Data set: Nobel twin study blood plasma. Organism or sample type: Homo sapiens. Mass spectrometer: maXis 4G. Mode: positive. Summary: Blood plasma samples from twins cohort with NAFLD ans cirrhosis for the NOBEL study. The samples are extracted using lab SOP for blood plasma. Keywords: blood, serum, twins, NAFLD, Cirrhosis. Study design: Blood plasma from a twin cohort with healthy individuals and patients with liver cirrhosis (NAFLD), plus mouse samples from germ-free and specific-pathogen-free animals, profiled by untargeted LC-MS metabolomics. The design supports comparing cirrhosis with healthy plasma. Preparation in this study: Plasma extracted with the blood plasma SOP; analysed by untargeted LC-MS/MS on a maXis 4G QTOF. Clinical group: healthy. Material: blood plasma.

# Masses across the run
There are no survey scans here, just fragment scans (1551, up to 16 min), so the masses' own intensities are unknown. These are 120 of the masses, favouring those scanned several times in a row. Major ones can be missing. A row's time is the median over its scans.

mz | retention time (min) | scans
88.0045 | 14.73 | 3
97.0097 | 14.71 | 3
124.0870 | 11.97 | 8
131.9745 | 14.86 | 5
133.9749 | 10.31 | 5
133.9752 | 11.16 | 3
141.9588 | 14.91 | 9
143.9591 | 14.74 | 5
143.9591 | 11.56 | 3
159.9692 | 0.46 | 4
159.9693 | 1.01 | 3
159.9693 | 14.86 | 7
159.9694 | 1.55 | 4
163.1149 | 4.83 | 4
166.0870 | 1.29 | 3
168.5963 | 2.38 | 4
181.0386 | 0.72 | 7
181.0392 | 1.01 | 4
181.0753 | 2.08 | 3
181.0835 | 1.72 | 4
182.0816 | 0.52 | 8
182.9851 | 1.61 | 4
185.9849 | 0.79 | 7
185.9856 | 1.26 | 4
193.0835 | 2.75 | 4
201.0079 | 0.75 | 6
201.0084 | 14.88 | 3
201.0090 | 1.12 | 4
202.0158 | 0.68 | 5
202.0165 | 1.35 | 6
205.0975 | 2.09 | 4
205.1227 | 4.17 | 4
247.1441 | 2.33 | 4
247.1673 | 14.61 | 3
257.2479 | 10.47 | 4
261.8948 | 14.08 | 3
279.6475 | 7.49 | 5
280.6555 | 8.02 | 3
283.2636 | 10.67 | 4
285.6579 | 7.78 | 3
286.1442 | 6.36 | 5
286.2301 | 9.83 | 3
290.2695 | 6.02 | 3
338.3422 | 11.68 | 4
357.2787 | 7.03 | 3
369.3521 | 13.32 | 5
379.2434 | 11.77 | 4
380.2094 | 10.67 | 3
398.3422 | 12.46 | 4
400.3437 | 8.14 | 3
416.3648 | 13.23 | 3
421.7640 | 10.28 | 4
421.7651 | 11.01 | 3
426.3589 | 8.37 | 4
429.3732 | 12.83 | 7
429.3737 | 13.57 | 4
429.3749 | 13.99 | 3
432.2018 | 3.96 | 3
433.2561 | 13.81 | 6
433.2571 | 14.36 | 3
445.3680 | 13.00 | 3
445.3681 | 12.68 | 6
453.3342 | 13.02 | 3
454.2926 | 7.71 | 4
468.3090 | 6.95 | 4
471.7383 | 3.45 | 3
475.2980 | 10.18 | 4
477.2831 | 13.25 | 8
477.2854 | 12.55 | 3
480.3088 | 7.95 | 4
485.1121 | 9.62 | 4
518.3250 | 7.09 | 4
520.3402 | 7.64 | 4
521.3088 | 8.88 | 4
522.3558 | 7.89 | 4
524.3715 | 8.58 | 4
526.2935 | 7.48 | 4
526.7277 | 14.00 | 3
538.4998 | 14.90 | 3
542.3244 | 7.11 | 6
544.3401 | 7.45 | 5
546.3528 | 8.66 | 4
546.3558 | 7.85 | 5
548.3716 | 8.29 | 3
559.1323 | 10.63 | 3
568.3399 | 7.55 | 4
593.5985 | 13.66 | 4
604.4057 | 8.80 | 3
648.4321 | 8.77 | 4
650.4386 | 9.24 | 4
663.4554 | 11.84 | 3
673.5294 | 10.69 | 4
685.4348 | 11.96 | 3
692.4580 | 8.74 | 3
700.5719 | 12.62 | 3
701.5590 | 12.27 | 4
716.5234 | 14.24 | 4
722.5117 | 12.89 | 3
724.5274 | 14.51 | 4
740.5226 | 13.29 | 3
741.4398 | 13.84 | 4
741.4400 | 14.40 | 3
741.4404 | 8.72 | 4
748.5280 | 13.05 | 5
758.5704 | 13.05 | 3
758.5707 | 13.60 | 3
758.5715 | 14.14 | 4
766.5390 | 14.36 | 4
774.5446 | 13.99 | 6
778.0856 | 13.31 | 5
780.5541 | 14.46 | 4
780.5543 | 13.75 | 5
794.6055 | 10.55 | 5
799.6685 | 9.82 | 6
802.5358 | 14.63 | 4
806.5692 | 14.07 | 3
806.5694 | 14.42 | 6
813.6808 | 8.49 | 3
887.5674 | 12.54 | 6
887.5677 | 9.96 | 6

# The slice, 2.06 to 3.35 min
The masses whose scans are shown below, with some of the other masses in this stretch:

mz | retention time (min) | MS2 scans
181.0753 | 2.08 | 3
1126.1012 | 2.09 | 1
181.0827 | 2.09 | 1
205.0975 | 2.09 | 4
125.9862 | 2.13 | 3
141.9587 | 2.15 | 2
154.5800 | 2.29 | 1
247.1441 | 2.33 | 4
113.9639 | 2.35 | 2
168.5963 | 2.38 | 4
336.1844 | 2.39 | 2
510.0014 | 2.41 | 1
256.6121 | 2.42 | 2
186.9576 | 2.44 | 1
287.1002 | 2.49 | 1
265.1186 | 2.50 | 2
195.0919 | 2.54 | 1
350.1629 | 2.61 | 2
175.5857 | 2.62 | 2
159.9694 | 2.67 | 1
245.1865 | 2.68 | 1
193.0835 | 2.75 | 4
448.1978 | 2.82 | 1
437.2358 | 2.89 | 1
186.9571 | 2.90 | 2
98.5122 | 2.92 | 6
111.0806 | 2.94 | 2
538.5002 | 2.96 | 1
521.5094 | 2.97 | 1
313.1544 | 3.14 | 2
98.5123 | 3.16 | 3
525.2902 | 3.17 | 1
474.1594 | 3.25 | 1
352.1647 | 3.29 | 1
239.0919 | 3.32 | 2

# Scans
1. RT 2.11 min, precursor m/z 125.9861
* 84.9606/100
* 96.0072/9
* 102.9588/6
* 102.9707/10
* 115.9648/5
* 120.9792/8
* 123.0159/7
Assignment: Reads as calcium adduct ion (CaC3H4NO2+).

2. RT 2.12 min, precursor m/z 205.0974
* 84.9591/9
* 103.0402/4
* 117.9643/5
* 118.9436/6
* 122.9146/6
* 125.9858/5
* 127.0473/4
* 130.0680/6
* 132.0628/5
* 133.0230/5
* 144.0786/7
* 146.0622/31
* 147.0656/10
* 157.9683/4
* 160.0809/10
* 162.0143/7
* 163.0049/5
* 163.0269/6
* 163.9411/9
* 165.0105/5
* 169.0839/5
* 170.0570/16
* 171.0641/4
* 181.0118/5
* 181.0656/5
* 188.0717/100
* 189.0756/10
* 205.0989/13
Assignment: The ion is C11H13N2O2+.

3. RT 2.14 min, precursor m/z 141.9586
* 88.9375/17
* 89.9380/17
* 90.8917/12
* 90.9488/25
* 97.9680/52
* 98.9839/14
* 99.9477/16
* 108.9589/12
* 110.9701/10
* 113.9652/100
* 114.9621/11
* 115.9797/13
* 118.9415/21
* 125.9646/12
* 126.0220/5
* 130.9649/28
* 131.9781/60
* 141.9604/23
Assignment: Reads as inorganic or metal-containing ion.

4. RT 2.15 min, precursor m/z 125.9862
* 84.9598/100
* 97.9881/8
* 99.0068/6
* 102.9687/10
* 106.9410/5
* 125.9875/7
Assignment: Reads as calcium adduct ion (CaC3H4NO2+). This scan alone may not settle the call.

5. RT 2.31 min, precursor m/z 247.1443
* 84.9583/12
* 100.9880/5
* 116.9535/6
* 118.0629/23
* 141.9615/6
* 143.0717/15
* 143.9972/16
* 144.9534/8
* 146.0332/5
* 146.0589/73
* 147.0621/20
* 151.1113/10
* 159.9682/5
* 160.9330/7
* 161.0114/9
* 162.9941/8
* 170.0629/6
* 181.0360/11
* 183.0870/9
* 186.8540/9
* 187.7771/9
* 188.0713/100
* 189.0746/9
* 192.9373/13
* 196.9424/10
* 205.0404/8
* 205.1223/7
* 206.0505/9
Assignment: The ion is C14H19N2O2+.

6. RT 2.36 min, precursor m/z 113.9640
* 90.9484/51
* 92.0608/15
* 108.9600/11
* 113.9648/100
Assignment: Reads as iron adduct ion (FeC2H4NO+). This scan alone may not settle the call.

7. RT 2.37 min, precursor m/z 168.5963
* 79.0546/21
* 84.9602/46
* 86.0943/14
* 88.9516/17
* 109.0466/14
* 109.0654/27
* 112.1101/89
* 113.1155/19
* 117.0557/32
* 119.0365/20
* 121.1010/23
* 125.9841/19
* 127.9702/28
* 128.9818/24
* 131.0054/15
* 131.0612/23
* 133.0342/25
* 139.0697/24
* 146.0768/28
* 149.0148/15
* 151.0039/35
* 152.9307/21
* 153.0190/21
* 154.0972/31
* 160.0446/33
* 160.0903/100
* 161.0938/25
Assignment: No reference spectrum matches. No formula scored well.

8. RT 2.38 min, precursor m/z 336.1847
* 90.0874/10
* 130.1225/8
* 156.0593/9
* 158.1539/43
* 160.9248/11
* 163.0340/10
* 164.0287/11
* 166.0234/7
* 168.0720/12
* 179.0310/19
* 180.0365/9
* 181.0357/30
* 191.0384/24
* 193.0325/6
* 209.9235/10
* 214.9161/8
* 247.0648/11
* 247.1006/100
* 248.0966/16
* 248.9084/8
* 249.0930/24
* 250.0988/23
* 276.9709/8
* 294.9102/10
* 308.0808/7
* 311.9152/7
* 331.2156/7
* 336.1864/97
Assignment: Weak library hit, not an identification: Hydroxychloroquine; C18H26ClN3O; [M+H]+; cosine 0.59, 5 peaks. No formula scored well.

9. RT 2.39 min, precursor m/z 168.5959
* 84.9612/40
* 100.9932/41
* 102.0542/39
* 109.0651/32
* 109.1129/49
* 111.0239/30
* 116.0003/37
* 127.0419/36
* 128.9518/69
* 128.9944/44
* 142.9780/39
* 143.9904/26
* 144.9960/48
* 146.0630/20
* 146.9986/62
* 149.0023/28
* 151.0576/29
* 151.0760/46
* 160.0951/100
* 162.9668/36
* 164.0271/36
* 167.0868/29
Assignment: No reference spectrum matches. No formula scored well.

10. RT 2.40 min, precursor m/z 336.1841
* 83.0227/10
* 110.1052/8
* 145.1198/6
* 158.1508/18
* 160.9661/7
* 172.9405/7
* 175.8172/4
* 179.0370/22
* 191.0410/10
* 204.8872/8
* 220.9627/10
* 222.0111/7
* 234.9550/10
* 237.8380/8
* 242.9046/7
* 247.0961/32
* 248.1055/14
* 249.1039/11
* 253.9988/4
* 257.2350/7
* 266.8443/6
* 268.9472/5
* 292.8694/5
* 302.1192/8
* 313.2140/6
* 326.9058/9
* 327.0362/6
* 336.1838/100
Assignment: The ion is C18H27ClN3O+.

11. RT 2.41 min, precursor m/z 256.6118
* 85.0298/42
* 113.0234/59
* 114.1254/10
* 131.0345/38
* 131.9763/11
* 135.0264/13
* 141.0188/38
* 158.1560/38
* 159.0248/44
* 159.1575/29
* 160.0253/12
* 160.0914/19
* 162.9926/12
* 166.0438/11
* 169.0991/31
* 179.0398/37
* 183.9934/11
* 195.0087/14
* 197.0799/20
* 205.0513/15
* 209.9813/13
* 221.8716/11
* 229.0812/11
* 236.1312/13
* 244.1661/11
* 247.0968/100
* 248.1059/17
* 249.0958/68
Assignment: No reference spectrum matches. No formula scored well.

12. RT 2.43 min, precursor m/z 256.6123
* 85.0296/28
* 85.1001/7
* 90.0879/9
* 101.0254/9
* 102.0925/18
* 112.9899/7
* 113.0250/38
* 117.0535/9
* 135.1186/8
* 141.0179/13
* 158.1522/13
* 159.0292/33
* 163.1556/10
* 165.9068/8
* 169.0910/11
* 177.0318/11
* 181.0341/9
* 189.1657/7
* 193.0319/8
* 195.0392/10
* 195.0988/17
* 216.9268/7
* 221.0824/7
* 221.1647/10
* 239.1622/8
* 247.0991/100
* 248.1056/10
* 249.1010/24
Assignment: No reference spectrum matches. No formula scored well.

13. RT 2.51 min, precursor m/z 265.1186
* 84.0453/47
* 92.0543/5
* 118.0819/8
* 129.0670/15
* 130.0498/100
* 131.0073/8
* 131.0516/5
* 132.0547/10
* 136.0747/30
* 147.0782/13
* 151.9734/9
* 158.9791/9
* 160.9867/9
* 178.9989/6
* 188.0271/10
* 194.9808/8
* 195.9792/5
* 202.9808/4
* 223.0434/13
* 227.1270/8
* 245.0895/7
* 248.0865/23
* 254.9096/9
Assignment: Likely Phenylacetylglutamine, NC(=O)CCC(NC(=O)Cc1ccccc1)C(=O)O or a close isomer (C13H16N2O4, [M+H]+).
Fragment ions: 136.0747: C8H10NO+ (loss of C5H7NO3); 130.0498: C5H8NO3+ (loss of C8H9NO); 84.0453: C4H6NO+ (loss of C9H11NO3)
Ranked candidates for C13H16N2O4 [M+H]+: Phenylacetylglutamine, NC(=O)CCC(NC(=O)Cc1ccccc1)C(=O)O: 39%; something else: 61%

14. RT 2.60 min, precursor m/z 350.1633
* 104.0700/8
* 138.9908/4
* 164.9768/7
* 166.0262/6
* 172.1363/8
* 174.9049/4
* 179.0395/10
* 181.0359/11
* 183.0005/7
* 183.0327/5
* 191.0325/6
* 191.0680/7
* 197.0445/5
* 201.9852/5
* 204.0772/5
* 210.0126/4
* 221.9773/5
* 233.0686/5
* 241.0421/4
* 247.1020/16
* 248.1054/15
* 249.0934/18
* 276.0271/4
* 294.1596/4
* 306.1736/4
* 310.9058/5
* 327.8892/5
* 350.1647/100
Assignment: The ion is C18H25ClN3O2+. This scan alone may not settle the call.

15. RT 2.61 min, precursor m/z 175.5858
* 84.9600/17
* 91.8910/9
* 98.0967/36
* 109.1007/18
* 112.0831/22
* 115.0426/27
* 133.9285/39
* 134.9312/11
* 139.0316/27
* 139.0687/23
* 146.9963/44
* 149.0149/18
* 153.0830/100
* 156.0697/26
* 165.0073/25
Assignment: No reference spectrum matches. No formula scored well.

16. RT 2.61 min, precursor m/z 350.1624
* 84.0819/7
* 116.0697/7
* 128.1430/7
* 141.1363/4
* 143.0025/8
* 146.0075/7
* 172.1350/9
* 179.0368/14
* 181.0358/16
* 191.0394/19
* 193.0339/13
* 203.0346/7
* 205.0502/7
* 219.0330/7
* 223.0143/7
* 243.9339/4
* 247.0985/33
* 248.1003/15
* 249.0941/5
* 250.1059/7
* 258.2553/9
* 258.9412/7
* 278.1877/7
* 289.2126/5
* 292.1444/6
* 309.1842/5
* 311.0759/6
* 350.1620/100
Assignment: Ion C18H25ClN3O2+, likely [M+H]+ of C18H24ClN3O2; structure open.

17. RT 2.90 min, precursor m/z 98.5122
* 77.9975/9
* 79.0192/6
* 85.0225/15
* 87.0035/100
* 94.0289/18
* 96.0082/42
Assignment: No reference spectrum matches. No formula scored well.

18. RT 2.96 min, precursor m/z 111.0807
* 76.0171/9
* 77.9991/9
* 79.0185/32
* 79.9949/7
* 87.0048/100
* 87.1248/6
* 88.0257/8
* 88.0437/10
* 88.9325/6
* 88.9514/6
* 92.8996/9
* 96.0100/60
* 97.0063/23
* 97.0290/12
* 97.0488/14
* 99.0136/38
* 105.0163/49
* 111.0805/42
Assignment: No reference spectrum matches. No formula scored well.

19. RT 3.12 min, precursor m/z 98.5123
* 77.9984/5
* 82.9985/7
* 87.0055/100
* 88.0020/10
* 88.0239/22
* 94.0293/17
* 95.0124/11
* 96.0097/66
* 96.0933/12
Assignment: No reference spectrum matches. No formula scored well.

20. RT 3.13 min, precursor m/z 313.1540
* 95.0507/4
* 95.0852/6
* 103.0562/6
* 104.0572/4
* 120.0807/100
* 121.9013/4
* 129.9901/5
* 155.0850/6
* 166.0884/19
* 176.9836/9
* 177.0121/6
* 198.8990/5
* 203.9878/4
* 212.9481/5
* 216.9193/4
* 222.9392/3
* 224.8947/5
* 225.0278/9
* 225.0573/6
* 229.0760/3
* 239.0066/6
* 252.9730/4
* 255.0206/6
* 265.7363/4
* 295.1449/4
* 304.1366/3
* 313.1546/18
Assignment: Ion C18H21N2O3+, likely [M+H]+ of C18H20N2O3; structure open.
Fragment ions: 313.1546: precursor; 295.1449: C18H19N2O2+ (loss of H2O); 155.0850: C12H11+ (loss of C6H10N2O3); 120.0807: C8H10N+ (loss of C10H11NO3); 95.0852: C7H11+
Ranked candidates for C18H20N2O3 [M+H]+: Phe-Phe, NC(Cc1ccccc1)C(=O)NC(Cc1ccccc1)C(=O)O: 35%; Cc1ccc(NC(=O)NC(Cc2ccccc2)C(=O)O)cc1C: 7%; something else: 58%

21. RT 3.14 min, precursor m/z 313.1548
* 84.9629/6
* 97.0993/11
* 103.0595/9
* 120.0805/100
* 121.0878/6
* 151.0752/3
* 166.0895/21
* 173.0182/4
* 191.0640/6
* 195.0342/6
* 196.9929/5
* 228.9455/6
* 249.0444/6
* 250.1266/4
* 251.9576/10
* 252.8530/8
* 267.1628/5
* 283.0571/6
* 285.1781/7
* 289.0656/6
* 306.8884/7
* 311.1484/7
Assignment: Tentatively Phe-Phe, NC(Cc1ccccc1)C(=O)NC(Cc1ccccc1)C(=O)O or a related isomer (C18H20N2O3, [M+H]+).
Fragment ions: 120.0805: C8H10N+ (loss of C10H11NO3)
Ranked candidates for C18H20N2O3 [M+H]+: Phe-Phe, NC(Cc1ccccc1)C(=O)NC(Cc1ccccc1)C(=O)O: 47%; something else: 53%

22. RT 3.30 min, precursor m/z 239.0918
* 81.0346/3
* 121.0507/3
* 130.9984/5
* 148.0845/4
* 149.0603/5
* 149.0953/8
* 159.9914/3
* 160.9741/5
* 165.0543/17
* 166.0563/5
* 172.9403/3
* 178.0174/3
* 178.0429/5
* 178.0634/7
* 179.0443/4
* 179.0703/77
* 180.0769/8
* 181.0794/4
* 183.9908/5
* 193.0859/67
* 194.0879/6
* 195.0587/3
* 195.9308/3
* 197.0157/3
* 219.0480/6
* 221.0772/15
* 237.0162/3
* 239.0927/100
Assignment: Ion C12H15O5+, likely [M+H]+ of C12H14O5; structure open. This scan alone may not settle the call.
Fragment ions: 239.0927: precursor; 193.0859: C11H13O3+ (loss of CH2O2); 179.0703: C10H11O3+ (loss of C2H4O2); 165.0543: C9H9O3+ (loss of C3H6O2); 149.0953: C10H13O+ (loss of C2H2O4); 149.0603: C9H9O2+ (loss of C3H6O3); 130.9984: C4H3O5+ (loss of C8H12)
Ranked candidates for C12H14O5 [M+H]+: 3-carboxy-4-methyl-5-propylene-2-furanpropanoic acid, CC=Cc1oc(CCC(=O)O)c(C(=O)O)c1C: 32%; 3,4-dimethyl-5-carboxyethyl-2-furanacrylic acid, Cc1c(C=CC(=O)O)oc(CCC(=O)O)c1C: 13%; CC1=CC(=O)C(CC(=O)O)(CC(=O)O)C(C)=C1: 3%; CC1=CC=C(C)C(CC(=O)O)(CC(=O)O)C1=O: 3%; something else: 49%

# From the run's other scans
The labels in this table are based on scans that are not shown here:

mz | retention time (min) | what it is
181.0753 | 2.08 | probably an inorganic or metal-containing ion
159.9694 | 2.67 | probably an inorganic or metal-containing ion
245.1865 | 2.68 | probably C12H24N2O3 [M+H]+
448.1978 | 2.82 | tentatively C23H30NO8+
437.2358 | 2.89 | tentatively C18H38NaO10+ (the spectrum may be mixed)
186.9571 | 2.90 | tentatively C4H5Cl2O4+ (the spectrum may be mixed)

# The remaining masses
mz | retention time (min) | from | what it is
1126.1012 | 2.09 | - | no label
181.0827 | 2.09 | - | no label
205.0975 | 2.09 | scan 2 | probably C11H13N2O2+
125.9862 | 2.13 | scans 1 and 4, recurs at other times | probably a calcium adduct ion (perhaps background, or a peak's tail)
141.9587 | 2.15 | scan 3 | probably an inorganic or metal-containing ion
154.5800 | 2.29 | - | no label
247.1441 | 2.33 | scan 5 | probably C14H19N2O2+
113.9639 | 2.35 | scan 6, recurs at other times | probably an iron adduct ion (perhaps background, or a peak's tail)
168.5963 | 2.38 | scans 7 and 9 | no label
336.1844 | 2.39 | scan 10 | probably C18H27ClN3O+
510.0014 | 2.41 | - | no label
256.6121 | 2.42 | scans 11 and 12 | no label
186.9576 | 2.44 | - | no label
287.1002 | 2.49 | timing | probably [M+Na]+ of the molecule that gives 265.1186 (likely Phenylacetylglutamine or an isomer)
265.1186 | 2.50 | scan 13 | likely Phenylacetylglutamine or an isomer, C13H16N2O4 [M+H]+
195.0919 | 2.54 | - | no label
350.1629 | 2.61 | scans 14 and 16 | probably C18H24ClN3O2 [M+H]+
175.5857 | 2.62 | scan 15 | no label
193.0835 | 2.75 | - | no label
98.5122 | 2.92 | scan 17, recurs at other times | no label (perhaps background, or a peak's tail)
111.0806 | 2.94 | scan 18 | no label
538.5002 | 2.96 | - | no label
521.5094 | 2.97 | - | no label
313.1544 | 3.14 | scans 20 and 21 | tentatively Phe-Phe or an isomer, C18H20N2O3 [M+H]+
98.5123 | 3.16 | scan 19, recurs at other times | no label (perhaps background, or a peak's tail)
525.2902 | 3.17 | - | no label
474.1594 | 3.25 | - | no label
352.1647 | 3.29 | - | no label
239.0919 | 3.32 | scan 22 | probably C12H14O5 [M+H]+

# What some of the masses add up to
- At 2.50 min, 2 masses probably come from one molecule, likely Phenylacetylglutamine or an isomer (C13H16N2O4): 265.1186 [M+H]+ and 287.1002 [M+Na]+.